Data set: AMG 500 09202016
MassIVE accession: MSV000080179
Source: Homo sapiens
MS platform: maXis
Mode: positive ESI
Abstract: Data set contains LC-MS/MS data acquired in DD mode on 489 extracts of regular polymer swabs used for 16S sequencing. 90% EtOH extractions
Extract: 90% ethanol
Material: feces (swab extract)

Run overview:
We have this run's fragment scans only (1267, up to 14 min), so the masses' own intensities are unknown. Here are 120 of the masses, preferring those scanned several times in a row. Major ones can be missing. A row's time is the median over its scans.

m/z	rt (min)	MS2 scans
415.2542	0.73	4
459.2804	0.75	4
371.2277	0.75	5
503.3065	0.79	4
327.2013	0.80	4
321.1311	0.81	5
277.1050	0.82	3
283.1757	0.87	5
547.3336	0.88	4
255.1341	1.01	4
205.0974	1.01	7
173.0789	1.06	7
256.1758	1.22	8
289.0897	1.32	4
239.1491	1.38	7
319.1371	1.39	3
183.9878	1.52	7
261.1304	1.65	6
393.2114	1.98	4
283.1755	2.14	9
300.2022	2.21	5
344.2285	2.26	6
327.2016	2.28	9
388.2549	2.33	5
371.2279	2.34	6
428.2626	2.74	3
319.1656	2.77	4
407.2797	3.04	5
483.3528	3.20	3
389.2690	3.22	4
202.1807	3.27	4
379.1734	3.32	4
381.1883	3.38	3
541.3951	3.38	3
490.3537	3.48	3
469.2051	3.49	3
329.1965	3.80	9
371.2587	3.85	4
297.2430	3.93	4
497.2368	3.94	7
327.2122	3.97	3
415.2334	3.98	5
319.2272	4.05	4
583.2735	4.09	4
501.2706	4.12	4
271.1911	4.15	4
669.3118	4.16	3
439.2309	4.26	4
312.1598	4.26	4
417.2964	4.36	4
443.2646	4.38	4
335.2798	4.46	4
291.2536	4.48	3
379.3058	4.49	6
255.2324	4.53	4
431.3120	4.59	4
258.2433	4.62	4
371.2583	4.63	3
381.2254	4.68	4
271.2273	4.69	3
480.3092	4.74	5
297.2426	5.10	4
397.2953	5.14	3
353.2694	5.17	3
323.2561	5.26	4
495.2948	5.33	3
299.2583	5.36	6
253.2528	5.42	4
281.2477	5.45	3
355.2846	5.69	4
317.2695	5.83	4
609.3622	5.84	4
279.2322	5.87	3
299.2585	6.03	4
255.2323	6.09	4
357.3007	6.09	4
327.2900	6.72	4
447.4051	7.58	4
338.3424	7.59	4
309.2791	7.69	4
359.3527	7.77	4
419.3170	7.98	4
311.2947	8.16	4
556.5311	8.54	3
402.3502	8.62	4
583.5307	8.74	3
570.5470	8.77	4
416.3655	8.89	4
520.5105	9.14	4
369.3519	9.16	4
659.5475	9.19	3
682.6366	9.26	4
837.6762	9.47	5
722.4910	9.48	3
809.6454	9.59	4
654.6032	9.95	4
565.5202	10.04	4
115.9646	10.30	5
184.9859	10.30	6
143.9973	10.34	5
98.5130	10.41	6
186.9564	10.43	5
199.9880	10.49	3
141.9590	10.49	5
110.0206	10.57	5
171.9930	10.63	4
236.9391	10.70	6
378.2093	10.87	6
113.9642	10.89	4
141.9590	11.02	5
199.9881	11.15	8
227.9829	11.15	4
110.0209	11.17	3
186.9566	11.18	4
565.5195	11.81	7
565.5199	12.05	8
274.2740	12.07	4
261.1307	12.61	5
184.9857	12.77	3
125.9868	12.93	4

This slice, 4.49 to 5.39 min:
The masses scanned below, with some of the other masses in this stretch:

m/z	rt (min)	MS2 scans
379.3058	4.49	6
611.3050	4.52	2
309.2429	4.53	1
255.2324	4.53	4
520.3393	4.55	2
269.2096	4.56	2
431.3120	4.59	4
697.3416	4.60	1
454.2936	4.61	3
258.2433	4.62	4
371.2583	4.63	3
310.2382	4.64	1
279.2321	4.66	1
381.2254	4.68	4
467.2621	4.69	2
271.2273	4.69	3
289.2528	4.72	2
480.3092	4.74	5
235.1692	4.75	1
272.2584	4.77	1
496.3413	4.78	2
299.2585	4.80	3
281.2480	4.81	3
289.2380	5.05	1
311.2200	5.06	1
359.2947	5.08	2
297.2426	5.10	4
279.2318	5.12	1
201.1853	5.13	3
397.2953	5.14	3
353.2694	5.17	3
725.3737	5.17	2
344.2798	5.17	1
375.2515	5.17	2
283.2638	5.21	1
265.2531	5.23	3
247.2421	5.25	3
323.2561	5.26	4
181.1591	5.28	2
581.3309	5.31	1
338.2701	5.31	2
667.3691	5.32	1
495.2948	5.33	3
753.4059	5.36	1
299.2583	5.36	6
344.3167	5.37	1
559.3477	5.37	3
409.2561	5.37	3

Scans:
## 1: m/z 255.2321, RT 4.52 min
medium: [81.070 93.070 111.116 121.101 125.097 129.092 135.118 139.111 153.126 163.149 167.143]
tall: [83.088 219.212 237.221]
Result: The ion is C16H31O2+. Estimated probability 1.00.
Fragment ions: 81.070 C6H9+; 93.070 C7H9+; 111.116 C8H15+; 121.101 C9H13+; 125.097 C8H13O+; 129.092 C7H13O2+; 135.118 C10H15+; 167.143 C11H19O+; 219.212 C16H27+; 237.221 C16H29O+

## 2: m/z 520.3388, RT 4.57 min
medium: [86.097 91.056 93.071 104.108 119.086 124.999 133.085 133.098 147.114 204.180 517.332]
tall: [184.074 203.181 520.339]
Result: LPC 18:2, C26H50NO7P, [M+H]+; lysophosphatidylcholine by its class-specific fragments.
Fragment ions: 86.097 C5H12N+; 104.108 C5H14NO+; 119.086 C9H11+; 184.074 C5H15NO4P+; 203.181 C15H23+; 520.339 precursor

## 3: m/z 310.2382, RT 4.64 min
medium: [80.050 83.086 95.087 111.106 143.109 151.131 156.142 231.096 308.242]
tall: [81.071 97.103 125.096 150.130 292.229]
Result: The ion is C18H32NO3+. Much of the strong signal is not assigned to this ion.

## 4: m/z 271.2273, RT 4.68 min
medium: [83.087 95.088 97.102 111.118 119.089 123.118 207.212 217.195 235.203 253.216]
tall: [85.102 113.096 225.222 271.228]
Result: The ion is C16H31O3+. A better scan would help confirm this. Estimated probability 0.95.
Fragment ions: 85.102 C6H13+; 97.102 C7H13+; 113.096 C7H13O+; 207.212 C15H27+; 217.195 C16H25+; 225.222 C15H29O+; 253.216 C16H29O2+; 271.228 precursor

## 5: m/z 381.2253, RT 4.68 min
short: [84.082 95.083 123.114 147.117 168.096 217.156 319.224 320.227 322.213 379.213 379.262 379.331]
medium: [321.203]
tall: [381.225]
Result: By mass alone: 147.117 C11H15+, 84.082 C5H10N+.

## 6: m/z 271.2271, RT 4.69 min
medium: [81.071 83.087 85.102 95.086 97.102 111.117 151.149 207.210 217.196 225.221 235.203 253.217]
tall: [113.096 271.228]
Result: Likely formula C16H30O3 ([M+H]+, ion C16H31O3+). Estimated probability 0.95.
Fragment ions: 81.071 C6H9+; 83.087 C6H11+; 85.102 C6H13+; 95.086 C7H11+; 97.102 C7H13+; 111.117 C8H15+; 113.096 C7H13O+; 151.149 C11H19+; 217.196 C16H25+; 253.217 C16H29O2+; 271.228 precursor
Candidates for C16H30O3 [M+H]+, with the chance of each: 10-keto palmitic acid, CCCCCCC(=O)CCCCCCCCC(=O)O 27%; something else 73%

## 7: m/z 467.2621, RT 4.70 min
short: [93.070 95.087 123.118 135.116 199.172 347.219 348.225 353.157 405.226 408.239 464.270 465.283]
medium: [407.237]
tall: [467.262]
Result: Ion formula probably C23H40NaO8+.

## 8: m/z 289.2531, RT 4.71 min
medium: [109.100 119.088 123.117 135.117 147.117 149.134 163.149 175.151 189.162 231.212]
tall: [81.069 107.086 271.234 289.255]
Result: The ion is C20H33O+.

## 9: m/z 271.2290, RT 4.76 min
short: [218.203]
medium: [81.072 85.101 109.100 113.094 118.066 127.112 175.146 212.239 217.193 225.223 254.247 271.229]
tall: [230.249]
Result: Precursor loses CH2O2 to 225.223. By mass alone: 127.112 C8H15O+.

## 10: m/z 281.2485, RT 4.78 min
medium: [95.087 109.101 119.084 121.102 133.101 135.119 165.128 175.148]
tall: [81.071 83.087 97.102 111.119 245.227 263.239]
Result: The ion is C18H33O2+. A better scan would help confirm this.

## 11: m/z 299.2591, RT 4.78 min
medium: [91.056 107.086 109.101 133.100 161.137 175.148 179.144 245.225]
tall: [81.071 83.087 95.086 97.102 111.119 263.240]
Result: The ion is C18H35O3+. Another ion of the same compound would help confirm this.

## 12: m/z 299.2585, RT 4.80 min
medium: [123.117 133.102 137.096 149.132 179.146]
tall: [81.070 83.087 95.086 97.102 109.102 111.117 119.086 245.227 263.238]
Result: Likely formula C18H34O3 ([M+H]+, ion C18H35O3+). Estimated probability 0.78.
Fragment ions: 81.070 C6H9+; 83.087 C6H11+; 95.086 C7H11+; 97.102 C7H13+; 109.102 C8H13+; 111.117 C8H15+; 119.086 C9H11+; 123.117 C9H15+; 133.102 C10H13+; 137.096 C9H13O+; 245.227 C18H29+; 263.238 C18H31O+
Candidates for C18H34O3 [M+H]+, with the chance of each: FA 18:1+1O, CCCCCCCCC1OC1CCCCCCCC(=O)O 30%; 10-Oxooctadecanoic acid, CCCCCCCCC(=O)CCCCCCCCC(=O)O 5%; 12-Oxooctadecanoic acid, CCCCCCC(=O)CCCCCCCCCCC(=O)O 4%; something else 61%

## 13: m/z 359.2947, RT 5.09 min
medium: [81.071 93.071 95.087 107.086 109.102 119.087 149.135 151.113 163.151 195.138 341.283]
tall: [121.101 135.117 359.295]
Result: The ion is C24H39O2+. A better scan would help confirm this.

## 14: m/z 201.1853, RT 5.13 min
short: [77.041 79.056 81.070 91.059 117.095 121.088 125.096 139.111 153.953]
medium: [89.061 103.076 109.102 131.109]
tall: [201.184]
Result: By mass alone: 103.076 C5H11O2+, 89.061 C4H9O2+.

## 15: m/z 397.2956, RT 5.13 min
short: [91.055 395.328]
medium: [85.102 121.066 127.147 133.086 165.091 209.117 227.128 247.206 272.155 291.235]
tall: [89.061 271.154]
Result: Likely formula C23H40O5 ([M+H]+, ion C23H41O5+). Estimated probability 0.95.
Fragment ions: 85.102 C6H13+; 91.055 C7H7+; 121.066 C8H9O+; 165.091 C10H13O2+; 209.117 C12H17O3+; 227.128 C12H19O4+; 247.206 C17H27O+; 271.154 C14H23O5+
Candidates for C23H40O5 [M+H]+, with the chance of each: CCCCCCC(C)(C)c1ccc(OCCOCCOCCOCCO)cc1 25%; nonoxynol 4, CCCCCCCCCc1ccc(OCCOCCOCCOCCO)cc1 19%; something else 56%

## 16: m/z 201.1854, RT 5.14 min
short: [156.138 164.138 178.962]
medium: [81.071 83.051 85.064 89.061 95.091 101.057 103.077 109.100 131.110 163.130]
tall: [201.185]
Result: Likely formula C12H24O2 ([M+H]+, ion C12H25O2+).

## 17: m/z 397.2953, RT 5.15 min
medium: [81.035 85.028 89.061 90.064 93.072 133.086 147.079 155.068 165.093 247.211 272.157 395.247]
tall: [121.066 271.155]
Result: Ion formula probably C23H41O5+. A better scan would help confirm this. Estimated probability 0.83.
Fragment ions: 85.028 C4H5O2+; 121.066 C8H9O+; 271.155 C14H23O5+

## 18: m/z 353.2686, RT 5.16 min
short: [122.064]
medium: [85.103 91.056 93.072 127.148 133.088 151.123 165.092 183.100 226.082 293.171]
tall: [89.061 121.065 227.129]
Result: Likely formula C21H36O4 ([M+H]+, ion C21H37O4+). Estimated probability 0.79.
Fragment ions: 121.065 C8H9O+; 127.148 C9H19+; 165.092 C10H13O2+; 227.129 C12H19O4+

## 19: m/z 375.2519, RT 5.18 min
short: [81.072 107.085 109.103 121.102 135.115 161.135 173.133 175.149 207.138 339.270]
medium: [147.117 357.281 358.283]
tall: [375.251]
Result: Elutes with scan 18, and the two masses fit one molecule, C21H36O4, as [M+H]+ there and [M+Na]+ here. From this scan alone: By mass alone: 173.133 C13H17+, 147.117 C11H15+, 121.102 C9H13+, 107.085 C8H11+.

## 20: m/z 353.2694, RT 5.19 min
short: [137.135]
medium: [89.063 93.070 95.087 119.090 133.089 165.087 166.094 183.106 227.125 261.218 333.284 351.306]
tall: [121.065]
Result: The ion is C21H37O4+. Much of the strong signal is not assigned to this ion.

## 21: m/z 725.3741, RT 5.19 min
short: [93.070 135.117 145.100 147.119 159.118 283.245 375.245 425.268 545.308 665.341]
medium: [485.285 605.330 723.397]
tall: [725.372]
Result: By mass alone: 135.117 C10H15+, 93.070 C7H9+.

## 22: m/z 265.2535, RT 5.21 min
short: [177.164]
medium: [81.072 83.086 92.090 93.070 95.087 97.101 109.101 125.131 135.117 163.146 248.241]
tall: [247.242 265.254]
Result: The ion is C18H33O+. Estimated probability 1.00. Class: Fatty Acyls.
Fragment ions: 83.086 C6H11+; 93.070 C7H9+; 97.101 C7H13+; 109.101 C8H13+; 135.117 C10H15+; 177.164 C13H21+; 247.242 C18H31+; 265.254 precursor

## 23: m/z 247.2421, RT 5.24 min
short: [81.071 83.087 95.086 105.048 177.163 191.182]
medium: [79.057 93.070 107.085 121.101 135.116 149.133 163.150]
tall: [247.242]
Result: The ion is C18H31+. A better scan would help confirm this. Estimated probability 0.97.
Fragment ions: 81.071 C6H9+; 93.070 C7H9+; 95.086 C7H11+; 107.085 C8H11+; 121.101 C9H13+; 149.133 C11H17+; 247.242 precursor

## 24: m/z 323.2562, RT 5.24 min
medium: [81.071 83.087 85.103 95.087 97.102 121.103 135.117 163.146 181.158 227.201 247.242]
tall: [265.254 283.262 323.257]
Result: Ion formula probably C18H36NaO3+. Estimated probability 0.85.
Fragment ions: 95.087 C7H11+; 97.102 C7H13+; 135.117 C10H15+; 227.201 C14H27O2+; 247.242 C18H31+; 265.254 C18H33O+; 323.257 precursor

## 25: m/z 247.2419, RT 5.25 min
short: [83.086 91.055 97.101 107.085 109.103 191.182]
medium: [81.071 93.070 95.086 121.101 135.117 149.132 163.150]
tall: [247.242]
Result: The ion is C18H31+. A better scan would help confirm this. Estimated probability 0.97.
Fragment ions: 81.071 C6H9+; 83.086 C6H11+; 91.055 C7H7+; 93.070 C7H9+; 95.086 C7H11+; 97.101 C7H13+; 121.101 C9H13+; 135.117 C10H15+; 163.150 C12H19+; 247.242 precursor

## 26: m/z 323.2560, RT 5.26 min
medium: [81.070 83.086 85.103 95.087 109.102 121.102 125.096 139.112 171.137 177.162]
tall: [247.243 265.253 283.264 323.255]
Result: Ion formula probably C18H36NaO3+. Estimated probability 0.85.
Fragment ions: 81.070 C6H9+; 83.086 C6H11+; 95.087 C7H11+; 109.102 C8H13+; 121.102 C9H13+; 125.096 C8H13O+; 139.112 C9H15O+; 247.243 C18H31+; 265.253 C18H33O+; 283.264 C18H35O2+; 323.255 precursor

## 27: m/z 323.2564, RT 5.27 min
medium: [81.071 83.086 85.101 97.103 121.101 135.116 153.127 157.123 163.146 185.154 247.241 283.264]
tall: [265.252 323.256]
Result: Ion formula probably C18H36NaO3+. Estimated probability 0.85.
Fragment ions: 81.071 C6H9+; 83.086 C6H11+; 85.101 C6H13+; 121.101 C9H13+; 153.127 C10H17O+; 157.123 C9H17O2+; 185.154 C11H21O2+; 265.252 C18H33O+; 283.264 C18H35O2+; 323.256 precursor

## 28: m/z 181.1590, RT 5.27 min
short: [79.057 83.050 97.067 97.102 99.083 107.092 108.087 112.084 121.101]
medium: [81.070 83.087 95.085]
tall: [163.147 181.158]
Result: By mass alone: 121.101 C9H13+, 97.102 C7H13+, 95.085 C7H11+, 83.050 C5H7O+, 81.070 C6H9+.

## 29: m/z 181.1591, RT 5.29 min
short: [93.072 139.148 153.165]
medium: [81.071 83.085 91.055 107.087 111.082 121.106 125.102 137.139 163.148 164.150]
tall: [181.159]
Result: The ion is C12H21O+. A better scan would help confirm this.

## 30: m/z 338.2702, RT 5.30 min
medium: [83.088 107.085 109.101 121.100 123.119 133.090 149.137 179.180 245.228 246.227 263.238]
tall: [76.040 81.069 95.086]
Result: Tentatively the lipid FA 18:2 amide of glycine (C20H35NO3, [M+H]+). Estimated probability 0.58.
Fragment ions: 76.040 C2H6NO2+; 95.086 C7H11+; 107.085 C8H11+; 109.101 C8H13+; 179.180 C13H23+; 245.228 C18H29+; 263.238 C18H31O+

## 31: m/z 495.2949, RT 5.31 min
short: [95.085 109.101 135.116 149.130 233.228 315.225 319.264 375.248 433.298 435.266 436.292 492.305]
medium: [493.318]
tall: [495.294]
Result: Ion formula probably C25H44NaO8+. A better scan would help confirm this.

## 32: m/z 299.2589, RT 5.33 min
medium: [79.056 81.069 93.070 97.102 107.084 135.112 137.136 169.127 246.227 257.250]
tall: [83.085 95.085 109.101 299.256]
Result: Precursor loses C2H2O to 257.250. By mass alone: 109.101 C8H13+, 97.102 C7H13+, 95.085 C7H11+, 93.070 C7H9+, 83.085 C6H11+.

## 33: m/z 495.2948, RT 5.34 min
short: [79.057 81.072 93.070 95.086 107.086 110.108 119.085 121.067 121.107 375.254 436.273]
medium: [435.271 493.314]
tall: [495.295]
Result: Ion formula probably C25H44NaO8+. A better scan would help confirm this.

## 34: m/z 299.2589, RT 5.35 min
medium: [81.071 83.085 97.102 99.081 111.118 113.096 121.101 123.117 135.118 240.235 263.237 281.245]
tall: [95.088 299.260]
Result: The ion is C18H35O3+.

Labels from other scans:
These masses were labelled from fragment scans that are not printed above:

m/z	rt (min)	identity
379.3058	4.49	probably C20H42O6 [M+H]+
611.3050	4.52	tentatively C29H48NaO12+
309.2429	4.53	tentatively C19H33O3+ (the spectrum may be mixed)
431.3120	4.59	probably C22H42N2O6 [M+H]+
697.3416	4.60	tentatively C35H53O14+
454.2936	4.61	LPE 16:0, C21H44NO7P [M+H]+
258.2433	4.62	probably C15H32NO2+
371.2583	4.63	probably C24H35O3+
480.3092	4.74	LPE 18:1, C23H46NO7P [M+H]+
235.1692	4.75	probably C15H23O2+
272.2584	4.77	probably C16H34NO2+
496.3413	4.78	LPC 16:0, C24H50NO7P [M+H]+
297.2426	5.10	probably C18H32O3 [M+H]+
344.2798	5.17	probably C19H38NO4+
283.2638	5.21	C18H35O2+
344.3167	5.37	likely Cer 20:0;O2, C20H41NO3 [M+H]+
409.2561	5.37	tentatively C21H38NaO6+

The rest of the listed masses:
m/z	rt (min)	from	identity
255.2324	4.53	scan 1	C16H31O2+
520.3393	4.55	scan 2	LPC 18:2, C26H50NO7P [M+H]+
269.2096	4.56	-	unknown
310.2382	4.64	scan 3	probably C18H32NO3+ (the spectrum may be mixed)
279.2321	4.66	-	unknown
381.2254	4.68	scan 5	unknown
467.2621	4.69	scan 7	tentatively C23H40NaO8+
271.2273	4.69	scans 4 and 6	probably C16H30O3 [M+H]+
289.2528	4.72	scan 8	probably C20H33O+
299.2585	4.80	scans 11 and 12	probably C18H34O3 [M+H]+
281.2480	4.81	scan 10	probably C18H33O2+
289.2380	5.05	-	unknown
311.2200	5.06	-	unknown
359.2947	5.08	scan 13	probably C24H39O2+
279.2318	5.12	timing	probably [M+H-H2O]+ of the molecule that gives 297.2426 (C18H32O3)
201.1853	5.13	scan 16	probably C12H24O2 [M+H]+
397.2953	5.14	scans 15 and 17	probably C23H40O5 [M+H]+
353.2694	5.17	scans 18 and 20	probably C21H36O4 [M+H]+
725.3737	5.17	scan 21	unknown
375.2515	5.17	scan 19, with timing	probably [M+Na]+ of the molecule that gives 353.2694 (C21H36O4)
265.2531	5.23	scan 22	C18H33O+
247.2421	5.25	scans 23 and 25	probably C18H31+
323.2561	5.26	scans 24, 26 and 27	tentatively C18H36NaO3+
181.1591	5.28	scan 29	probably C12H21O+
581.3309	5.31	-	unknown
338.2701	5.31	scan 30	tentatively FA 18:2 amide of glycine, C20H35NO3 [M+H]+
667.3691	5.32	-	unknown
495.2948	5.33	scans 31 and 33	tentatively C25H44NaO8+
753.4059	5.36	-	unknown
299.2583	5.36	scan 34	probably C18H35O3+
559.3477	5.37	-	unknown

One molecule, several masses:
- At 5.10 min, 2 masses probably come from one molecule, C18H32O3: 297.2426 [M+H]+ and 279.2318 [M+H-H2O]+.
- At 5.17 min, 2 masses probably come from one molecule, C21H36O4: 353.2694 [M+H]+ and 375.2515 [M+Na]+.